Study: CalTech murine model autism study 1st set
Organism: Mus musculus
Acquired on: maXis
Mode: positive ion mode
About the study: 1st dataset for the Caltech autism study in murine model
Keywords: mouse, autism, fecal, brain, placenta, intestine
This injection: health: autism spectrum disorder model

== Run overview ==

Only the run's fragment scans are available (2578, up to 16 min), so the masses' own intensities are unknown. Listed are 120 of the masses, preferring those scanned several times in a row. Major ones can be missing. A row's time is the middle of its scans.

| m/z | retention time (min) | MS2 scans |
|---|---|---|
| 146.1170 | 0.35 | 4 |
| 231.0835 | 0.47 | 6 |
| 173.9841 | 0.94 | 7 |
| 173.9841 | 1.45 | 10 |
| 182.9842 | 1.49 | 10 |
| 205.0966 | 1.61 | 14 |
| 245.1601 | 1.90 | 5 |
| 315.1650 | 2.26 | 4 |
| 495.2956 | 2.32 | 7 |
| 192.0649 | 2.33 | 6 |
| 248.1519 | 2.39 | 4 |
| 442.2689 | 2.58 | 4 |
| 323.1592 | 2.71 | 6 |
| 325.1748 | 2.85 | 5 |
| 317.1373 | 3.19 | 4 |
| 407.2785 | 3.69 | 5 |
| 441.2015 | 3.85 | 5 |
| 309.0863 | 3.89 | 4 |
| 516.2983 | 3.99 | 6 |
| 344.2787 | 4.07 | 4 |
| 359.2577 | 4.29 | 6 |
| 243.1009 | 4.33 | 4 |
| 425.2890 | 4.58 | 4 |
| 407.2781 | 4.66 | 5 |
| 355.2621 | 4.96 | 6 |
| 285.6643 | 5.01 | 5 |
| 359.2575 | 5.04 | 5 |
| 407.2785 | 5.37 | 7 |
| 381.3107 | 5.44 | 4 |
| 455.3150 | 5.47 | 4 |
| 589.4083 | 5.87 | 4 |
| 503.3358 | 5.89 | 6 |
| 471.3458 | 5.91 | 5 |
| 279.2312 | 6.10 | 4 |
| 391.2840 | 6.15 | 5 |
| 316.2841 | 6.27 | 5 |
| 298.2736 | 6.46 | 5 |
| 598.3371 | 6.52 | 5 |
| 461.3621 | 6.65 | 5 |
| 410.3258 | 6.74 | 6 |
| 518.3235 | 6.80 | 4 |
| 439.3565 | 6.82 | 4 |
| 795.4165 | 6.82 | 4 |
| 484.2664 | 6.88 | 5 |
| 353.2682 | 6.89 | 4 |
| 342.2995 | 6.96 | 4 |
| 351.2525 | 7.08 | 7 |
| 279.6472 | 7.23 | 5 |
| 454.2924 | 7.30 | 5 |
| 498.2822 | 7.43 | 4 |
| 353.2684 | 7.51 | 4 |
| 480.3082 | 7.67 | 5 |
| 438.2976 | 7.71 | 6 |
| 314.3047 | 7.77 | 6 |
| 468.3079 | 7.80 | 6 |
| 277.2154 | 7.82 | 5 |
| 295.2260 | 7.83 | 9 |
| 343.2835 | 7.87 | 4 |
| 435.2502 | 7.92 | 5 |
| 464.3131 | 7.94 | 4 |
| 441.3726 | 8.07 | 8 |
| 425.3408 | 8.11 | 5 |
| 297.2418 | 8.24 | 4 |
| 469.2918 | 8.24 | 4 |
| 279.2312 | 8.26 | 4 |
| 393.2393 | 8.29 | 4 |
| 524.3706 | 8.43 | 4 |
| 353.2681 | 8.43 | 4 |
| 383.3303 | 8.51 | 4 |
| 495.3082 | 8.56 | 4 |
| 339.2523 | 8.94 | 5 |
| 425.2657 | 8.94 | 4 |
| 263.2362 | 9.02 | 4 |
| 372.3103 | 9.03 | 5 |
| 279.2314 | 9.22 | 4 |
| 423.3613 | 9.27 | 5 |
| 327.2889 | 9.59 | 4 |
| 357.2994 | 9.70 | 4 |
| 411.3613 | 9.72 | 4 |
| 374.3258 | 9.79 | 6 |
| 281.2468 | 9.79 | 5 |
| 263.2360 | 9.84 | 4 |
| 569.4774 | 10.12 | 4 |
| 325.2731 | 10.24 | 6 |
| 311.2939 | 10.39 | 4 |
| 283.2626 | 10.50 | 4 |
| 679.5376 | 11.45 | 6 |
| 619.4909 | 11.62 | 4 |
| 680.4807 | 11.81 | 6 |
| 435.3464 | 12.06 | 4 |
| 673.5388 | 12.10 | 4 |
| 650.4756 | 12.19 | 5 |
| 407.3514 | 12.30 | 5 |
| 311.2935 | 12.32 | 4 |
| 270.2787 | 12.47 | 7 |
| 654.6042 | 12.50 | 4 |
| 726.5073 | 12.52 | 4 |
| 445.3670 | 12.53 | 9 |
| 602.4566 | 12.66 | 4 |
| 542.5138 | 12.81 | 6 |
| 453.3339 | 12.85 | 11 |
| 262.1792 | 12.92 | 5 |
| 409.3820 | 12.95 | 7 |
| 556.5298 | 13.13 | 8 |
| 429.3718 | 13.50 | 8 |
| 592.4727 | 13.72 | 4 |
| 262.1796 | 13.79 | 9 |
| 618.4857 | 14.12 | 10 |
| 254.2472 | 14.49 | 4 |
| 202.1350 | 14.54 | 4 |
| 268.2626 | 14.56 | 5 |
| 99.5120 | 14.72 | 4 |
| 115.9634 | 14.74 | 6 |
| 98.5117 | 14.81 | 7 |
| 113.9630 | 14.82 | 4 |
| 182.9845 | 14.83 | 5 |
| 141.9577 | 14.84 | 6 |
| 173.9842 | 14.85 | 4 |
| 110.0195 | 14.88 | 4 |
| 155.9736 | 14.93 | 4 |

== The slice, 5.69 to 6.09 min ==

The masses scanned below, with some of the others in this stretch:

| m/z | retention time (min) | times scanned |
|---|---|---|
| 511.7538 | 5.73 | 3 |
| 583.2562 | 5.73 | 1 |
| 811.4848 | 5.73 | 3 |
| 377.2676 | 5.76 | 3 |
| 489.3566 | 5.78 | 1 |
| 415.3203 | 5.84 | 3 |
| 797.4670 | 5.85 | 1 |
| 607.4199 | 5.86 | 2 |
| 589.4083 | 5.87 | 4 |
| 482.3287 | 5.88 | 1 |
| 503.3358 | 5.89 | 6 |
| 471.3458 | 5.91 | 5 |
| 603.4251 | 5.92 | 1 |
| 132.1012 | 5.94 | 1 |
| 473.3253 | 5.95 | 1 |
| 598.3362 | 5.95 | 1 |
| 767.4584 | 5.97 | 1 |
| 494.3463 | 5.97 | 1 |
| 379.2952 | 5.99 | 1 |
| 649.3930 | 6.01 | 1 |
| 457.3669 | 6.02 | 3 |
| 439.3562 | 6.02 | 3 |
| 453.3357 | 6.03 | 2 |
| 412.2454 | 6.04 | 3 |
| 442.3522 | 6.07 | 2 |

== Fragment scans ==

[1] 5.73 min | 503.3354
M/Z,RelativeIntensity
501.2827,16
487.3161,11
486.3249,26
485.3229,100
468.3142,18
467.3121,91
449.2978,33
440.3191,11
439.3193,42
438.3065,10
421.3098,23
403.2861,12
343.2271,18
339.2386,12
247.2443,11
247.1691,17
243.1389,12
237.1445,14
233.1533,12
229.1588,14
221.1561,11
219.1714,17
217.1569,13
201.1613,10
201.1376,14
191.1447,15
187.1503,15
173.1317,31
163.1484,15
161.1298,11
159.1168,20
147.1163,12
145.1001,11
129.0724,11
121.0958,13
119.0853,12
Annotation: The ion is C30H47O6+. A better scan would help confirm this.
Annotated peaks: 485.3229: C30H45O5+ loss of H2O | 467.3121: C30H43O4+ loss of 2 H2O | 439.3193: C29H43O3+ loss of CH2O2 + H2O | 421.3098: C29H41O2+ | 247.1691: C16H23O2+ | 233.1533: C15H21O2+ | 217.1569: C15H21O+ | 173.1317: C13H17+ | 163.1484: C12H19+ | 159.1168: C12H15+ | 147.1163: C11H15+ | 145.1001: C11H13+ | 119.0853: C9H11+

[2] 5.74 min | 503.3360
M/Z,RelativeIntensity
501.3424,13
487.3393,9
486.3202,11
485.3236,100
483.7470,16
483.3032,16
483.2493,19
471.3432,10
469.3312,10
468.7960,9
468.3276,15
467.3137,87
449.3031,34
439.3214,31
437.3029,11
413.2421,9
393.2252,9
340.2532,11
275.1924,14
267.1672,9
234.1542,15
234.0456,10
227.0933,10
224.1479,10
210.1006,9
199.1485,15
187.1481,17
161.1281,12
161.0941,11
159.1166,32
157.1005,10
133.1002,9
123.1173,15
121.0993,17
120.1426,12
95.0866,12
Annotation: The ion is C30H47O6+.
Annotated peaks: 485.3236: C30H45O5+ loss of H2O | 467.3137: C30H43O4+ loss of 2 H2O | 449.3031: C30H41O3+ loss of 3 H2O | 437.3029: C29H41O3+ | 393.2252: C22H33O6+ loss of C8H14 | 187.1481: C14H19+ | 159.1166: C12H15+ | 157.1005: C12H13+ | 133.1002: C10H13+

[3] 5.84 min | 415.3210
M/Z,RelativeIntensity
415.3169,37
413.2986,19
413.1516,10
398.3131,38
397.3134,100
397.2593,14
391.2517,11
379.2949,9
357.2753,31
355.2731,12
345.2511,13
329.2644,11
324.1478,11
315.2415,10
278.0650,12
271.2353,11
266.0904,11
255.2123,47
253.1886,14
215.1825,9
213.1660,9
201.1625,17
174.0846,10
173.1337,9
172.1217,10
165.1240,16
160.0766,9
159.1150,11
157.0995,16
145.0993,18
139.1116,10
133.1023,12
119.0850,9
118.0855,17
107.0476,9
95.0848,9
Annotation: Tentative composition C27H43O3+. Some main peaks are unassigned, so the spectrum may be mixed.

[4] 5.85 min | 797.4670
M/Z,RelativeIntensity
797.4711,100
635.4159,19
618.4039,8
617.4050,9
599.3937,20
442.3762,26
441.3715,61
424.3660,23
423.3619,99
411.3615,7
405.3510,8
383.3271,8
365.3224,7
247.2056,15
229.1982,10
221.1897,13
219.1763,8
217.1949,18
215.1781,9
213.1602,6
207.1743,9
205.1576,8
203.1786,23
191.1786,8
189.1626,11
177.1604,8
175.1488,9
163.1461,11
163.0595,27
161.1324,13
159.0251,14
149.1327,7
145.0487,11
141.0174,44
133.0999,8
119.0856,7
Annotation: By mass alone: 163.0595 C6H11O5+, 161.1324 C12H17+, 119.0856 C9H11+. Often a marker: 163.0595 (hexose oxonium); isomers are possible.

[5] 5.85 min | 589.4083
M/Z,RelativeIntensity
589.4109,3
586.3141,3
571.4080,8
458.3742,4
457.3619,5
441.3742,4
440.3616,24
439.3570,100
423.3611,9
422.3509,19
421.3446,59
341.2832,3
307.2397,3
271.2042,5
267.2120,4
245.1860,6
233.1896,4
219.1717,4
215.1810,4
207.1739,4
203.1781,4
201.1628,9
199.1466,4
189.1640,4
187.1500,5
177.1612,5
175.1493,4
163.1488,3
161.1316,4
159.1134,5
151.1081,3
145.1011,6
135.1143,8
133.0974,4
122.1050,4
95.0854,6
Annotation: Likely formula C35H56O7 ([M+H]+, ion C35H57O7+).

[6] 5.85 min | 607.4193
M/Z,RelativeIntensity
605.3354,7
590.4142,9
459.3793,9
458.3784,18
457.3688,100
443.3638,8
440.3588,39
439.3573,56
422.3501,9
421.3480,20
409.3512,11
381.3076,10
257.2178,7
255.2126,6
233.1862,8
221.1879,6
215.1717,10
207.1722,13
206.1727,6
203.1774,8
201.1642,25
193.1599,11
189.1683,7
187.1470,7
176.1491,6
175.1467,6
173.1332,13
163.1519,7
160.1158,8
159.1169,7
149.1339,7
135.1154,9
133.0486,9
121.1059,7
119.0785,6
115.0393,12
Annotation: Tentative composition C35H59O8+. A better scan would help confirm this.

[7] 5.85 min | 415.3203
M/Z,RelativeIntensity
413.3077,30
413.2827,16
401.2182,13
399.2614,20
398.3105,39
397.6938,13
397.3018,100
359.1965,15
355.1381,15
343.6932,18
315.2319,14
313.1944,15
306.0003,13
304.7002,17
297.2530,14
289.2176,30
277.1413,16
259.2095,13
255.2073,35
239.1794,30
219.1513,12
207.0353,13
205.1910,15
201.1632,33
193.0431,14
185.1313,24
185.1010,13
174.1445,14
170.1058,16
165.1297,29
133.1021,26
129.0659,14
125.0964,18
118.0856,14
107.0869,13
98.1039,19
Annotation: Likely formula C27H42O3 ([M+H]+, ion C27H43O3+). Some main peaks are unassigned, so the spectrum may be mixed.

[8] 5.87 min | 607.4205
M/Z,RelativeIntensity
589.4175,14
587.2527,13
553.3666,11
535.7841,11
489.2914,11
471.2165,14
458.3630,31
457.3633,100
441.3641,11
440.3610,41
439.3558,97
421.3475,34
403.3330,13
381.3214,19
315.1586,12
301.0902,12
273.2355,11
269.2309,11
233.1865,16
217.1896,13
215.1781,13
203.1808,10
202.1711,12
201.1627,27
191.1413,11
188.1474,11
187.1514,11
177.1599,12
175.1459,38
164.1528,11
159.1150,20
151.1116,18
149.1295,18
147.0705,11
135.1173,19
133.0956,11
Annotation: Tentative composition C35H59O8+. A better scan would help confirm this.

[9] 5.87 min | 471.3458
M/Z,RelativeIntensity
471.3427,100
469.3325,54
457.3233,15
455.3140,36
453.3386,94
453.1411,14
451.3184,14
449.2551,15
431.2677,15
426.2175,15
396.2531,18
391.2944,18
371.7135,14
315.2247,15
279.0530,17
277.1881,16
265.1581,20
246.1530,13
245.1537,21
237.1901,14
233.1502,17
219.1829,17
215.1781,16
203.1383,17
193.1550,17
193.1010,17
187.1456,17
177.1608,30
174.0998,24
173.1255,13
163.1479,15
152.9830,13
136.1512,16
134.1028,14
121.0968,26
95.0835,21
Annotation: The ion is C30H47O4+. Some main peaks are unassigned, so the spectrum may be mixed.

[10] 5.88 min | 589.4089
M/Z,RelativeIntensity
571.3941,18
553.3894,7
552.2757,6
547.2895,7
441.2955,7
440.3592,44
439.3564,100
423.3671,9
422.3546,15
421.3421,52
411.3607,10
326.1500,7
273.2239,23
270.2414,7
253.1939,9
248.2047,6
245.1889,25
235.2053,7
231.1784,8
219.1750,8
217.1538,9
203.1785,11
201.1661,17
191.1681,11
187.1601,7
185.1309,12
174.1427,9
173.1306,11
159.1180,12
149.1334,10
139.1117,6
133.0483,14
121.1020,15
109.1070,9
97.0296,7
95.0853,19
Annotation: The ion is C35H57O7+.

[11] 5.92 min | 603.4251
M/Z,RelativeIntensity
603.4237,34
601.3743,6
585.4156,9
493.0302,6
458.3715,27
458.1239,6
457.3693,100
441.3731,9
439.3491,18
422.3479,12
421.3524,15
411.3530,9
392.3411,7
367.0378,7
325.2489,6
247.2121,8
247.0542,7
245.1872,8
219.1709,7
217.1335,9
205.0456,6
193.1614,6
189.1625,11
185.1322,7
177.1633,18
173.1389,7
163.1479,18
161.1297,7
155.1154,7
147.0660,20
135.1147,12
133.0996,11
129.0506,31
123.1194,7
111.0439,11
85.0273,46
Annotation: By mass alone: 173.1389 C7H17N4O+, 163.1479 C12H19+, 147.0660 C7H7N4+, 111.0439 C6H7O2+.

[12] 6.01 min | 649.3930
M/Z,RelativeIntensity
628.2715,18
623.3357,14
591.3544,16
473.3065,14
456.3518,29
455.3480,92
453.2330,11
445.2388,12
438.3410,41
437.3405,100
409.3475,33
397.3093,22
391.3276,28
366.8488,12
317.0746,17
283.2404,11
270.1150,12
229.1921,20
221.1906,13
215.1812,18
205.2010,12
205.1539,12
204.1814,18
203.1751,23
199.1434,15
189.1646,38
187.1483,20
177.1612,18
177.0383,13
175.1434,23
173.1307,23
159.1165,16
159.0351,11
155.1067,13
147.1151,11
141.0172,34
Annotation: Tentative composition C36H57O10+. A better scan would help confirm this.

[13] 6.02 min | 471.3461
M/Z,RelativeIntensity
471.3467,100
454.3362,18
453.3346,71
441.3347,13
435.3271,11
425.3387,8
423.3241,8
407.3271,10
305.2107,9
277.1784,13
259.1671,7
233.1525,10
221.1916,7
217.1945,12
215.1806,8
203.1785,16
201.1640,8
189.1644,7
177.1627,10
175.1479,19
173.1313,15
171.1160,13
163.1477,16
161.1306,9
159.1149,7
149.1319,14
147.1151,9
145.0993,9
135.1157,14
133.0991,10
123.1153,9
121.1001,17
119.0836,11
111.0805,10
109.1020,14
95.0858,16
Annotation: Likely formula C30H46O4 ([M+H]+, ion C30H47O4+).
Annotated peaks: 471.3467: C30H47O4+ precursor | 453.3346: C30H45O3+ loss of H2O | 441.3347: C29H45O3+ loss of CH2O | 425.3387: C29H45O2+ loss of CH2O2 | 423.3241: C29H43O2+ loss of CH4O2 | 305.2107: C19H29O3+ loss of C11H18O | 277.1784: C17H25O3+ loss of C13H22O | 233.1525: C15H21O2+ | 217.1945: C16H25+ | 203.1785: C15H23+ | 177.1627: C13H21+ | 175.1479: C13H19+ | 173.1313: C13H17+ | 171.1160: C13H15+ | 163.1477: C12H19+ | 149.1319: C11H17+ | 135.1157: C10H15+ | 121.1001: C9H13+ | 111.0805: C7H11O+ | 95.0858: C7H11+

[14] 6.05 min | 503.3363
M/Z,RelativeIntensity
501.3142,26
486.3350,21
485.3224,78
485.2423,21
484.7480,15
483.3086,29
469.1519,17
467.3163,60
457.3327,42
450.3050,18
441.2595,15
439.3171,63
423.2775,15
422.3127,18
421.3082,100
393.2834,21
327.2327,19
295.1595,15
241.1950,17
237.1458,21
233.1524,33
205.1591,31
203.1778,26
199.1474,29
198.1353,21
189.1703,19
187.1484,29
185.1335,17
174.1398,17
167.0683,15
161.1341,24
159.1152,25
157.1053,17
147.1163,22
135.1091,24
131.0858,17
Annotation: The ion is C30H47O6+.

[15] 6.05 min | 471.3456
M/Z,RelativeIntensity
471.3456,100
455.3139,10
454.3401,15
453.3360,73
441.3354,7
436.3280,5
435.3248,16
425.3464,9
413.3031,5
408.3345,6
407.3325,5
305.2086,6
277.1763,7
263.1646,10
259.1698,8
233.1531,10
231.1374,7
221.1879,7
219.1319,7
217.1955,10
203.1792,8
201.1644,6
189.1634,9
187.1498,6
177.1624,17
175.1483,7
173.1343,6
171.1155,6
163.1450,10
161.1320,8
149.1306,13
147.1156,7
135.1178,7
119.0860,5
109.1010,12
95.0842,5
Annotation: Likely formula C30H46O4 ([M+H]+, ion C30H47O4+).
Annotated peaks: 471.3456: C30H47O4+ precursor | 455.3139: C29H43O4+ loss of CH4 | 453.3360: C30H45O3+ loss of H2O | 441.3354: C29H45O3+ loss of CH2O | 435.3248: C30H43O2+ loss of 2 H2O | 413.3031: C27H41O3+ loss of C3H6O | 305.2086: C19H29O3+ loss of C11H18O | 233.1531: C15H21O2+ | 231.1374: C15H19O2+ | 203.1792: C15H23+ | 189.1634: C14H21+ | 177.1624: C13H21+ | 175.1483: C13H19+ | 171.1155: C13H15+ | 161.1320: C12H17+ | 147.1156: C11H15+ | 119.0860: C9H11+ | 109.1010: C8H13+ | 95.0842: C7H11+

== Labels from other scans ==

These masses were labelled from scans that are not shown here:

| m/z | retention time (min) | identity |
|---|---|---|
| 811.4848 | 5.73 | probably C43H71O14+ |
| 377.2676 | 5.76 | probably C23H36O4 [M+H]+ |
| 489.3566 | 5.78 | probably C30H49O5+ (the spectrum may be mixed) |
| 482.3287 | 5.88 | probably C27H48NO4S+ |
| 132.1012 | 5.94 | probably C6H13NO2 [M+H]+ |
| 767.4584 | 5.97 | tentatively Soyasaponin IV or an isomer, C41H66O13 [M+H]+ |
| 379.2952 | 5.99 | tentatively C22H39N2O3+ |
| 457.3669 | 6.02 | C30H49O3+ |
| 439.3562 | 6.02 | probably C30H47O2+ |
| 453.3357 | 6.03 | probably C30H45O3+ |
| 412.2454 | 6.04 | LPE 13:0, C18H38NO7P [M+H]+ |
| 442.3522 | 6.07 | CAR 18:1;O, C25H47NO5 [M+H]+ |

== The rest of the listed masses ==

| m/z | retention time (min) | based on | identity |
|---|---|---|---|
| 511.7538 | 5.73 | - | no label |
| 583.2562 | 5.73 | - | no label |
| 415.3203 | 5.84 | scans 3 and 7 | probably C27H42O3 [M+H]+ (the spectrum may be mixed) |
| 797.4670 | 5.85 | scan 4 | no label |
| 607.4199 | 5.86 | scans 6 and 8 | tentatively C35H59O8+ |
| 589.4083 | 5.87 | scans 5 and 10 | probably C35H56O7 [M+H]+ |
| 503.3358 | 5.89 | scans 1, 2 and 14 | probably C30H47O6+ |
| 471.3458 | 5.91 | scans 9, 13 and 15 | probably C30H46O4 [M+H]+ |
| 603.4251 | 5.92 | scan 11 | no label |
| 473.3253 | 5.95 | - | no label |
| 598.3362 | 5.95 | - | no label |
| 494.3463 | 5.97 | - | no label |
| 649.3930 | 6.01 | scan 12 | tentatively C36H57O10+ |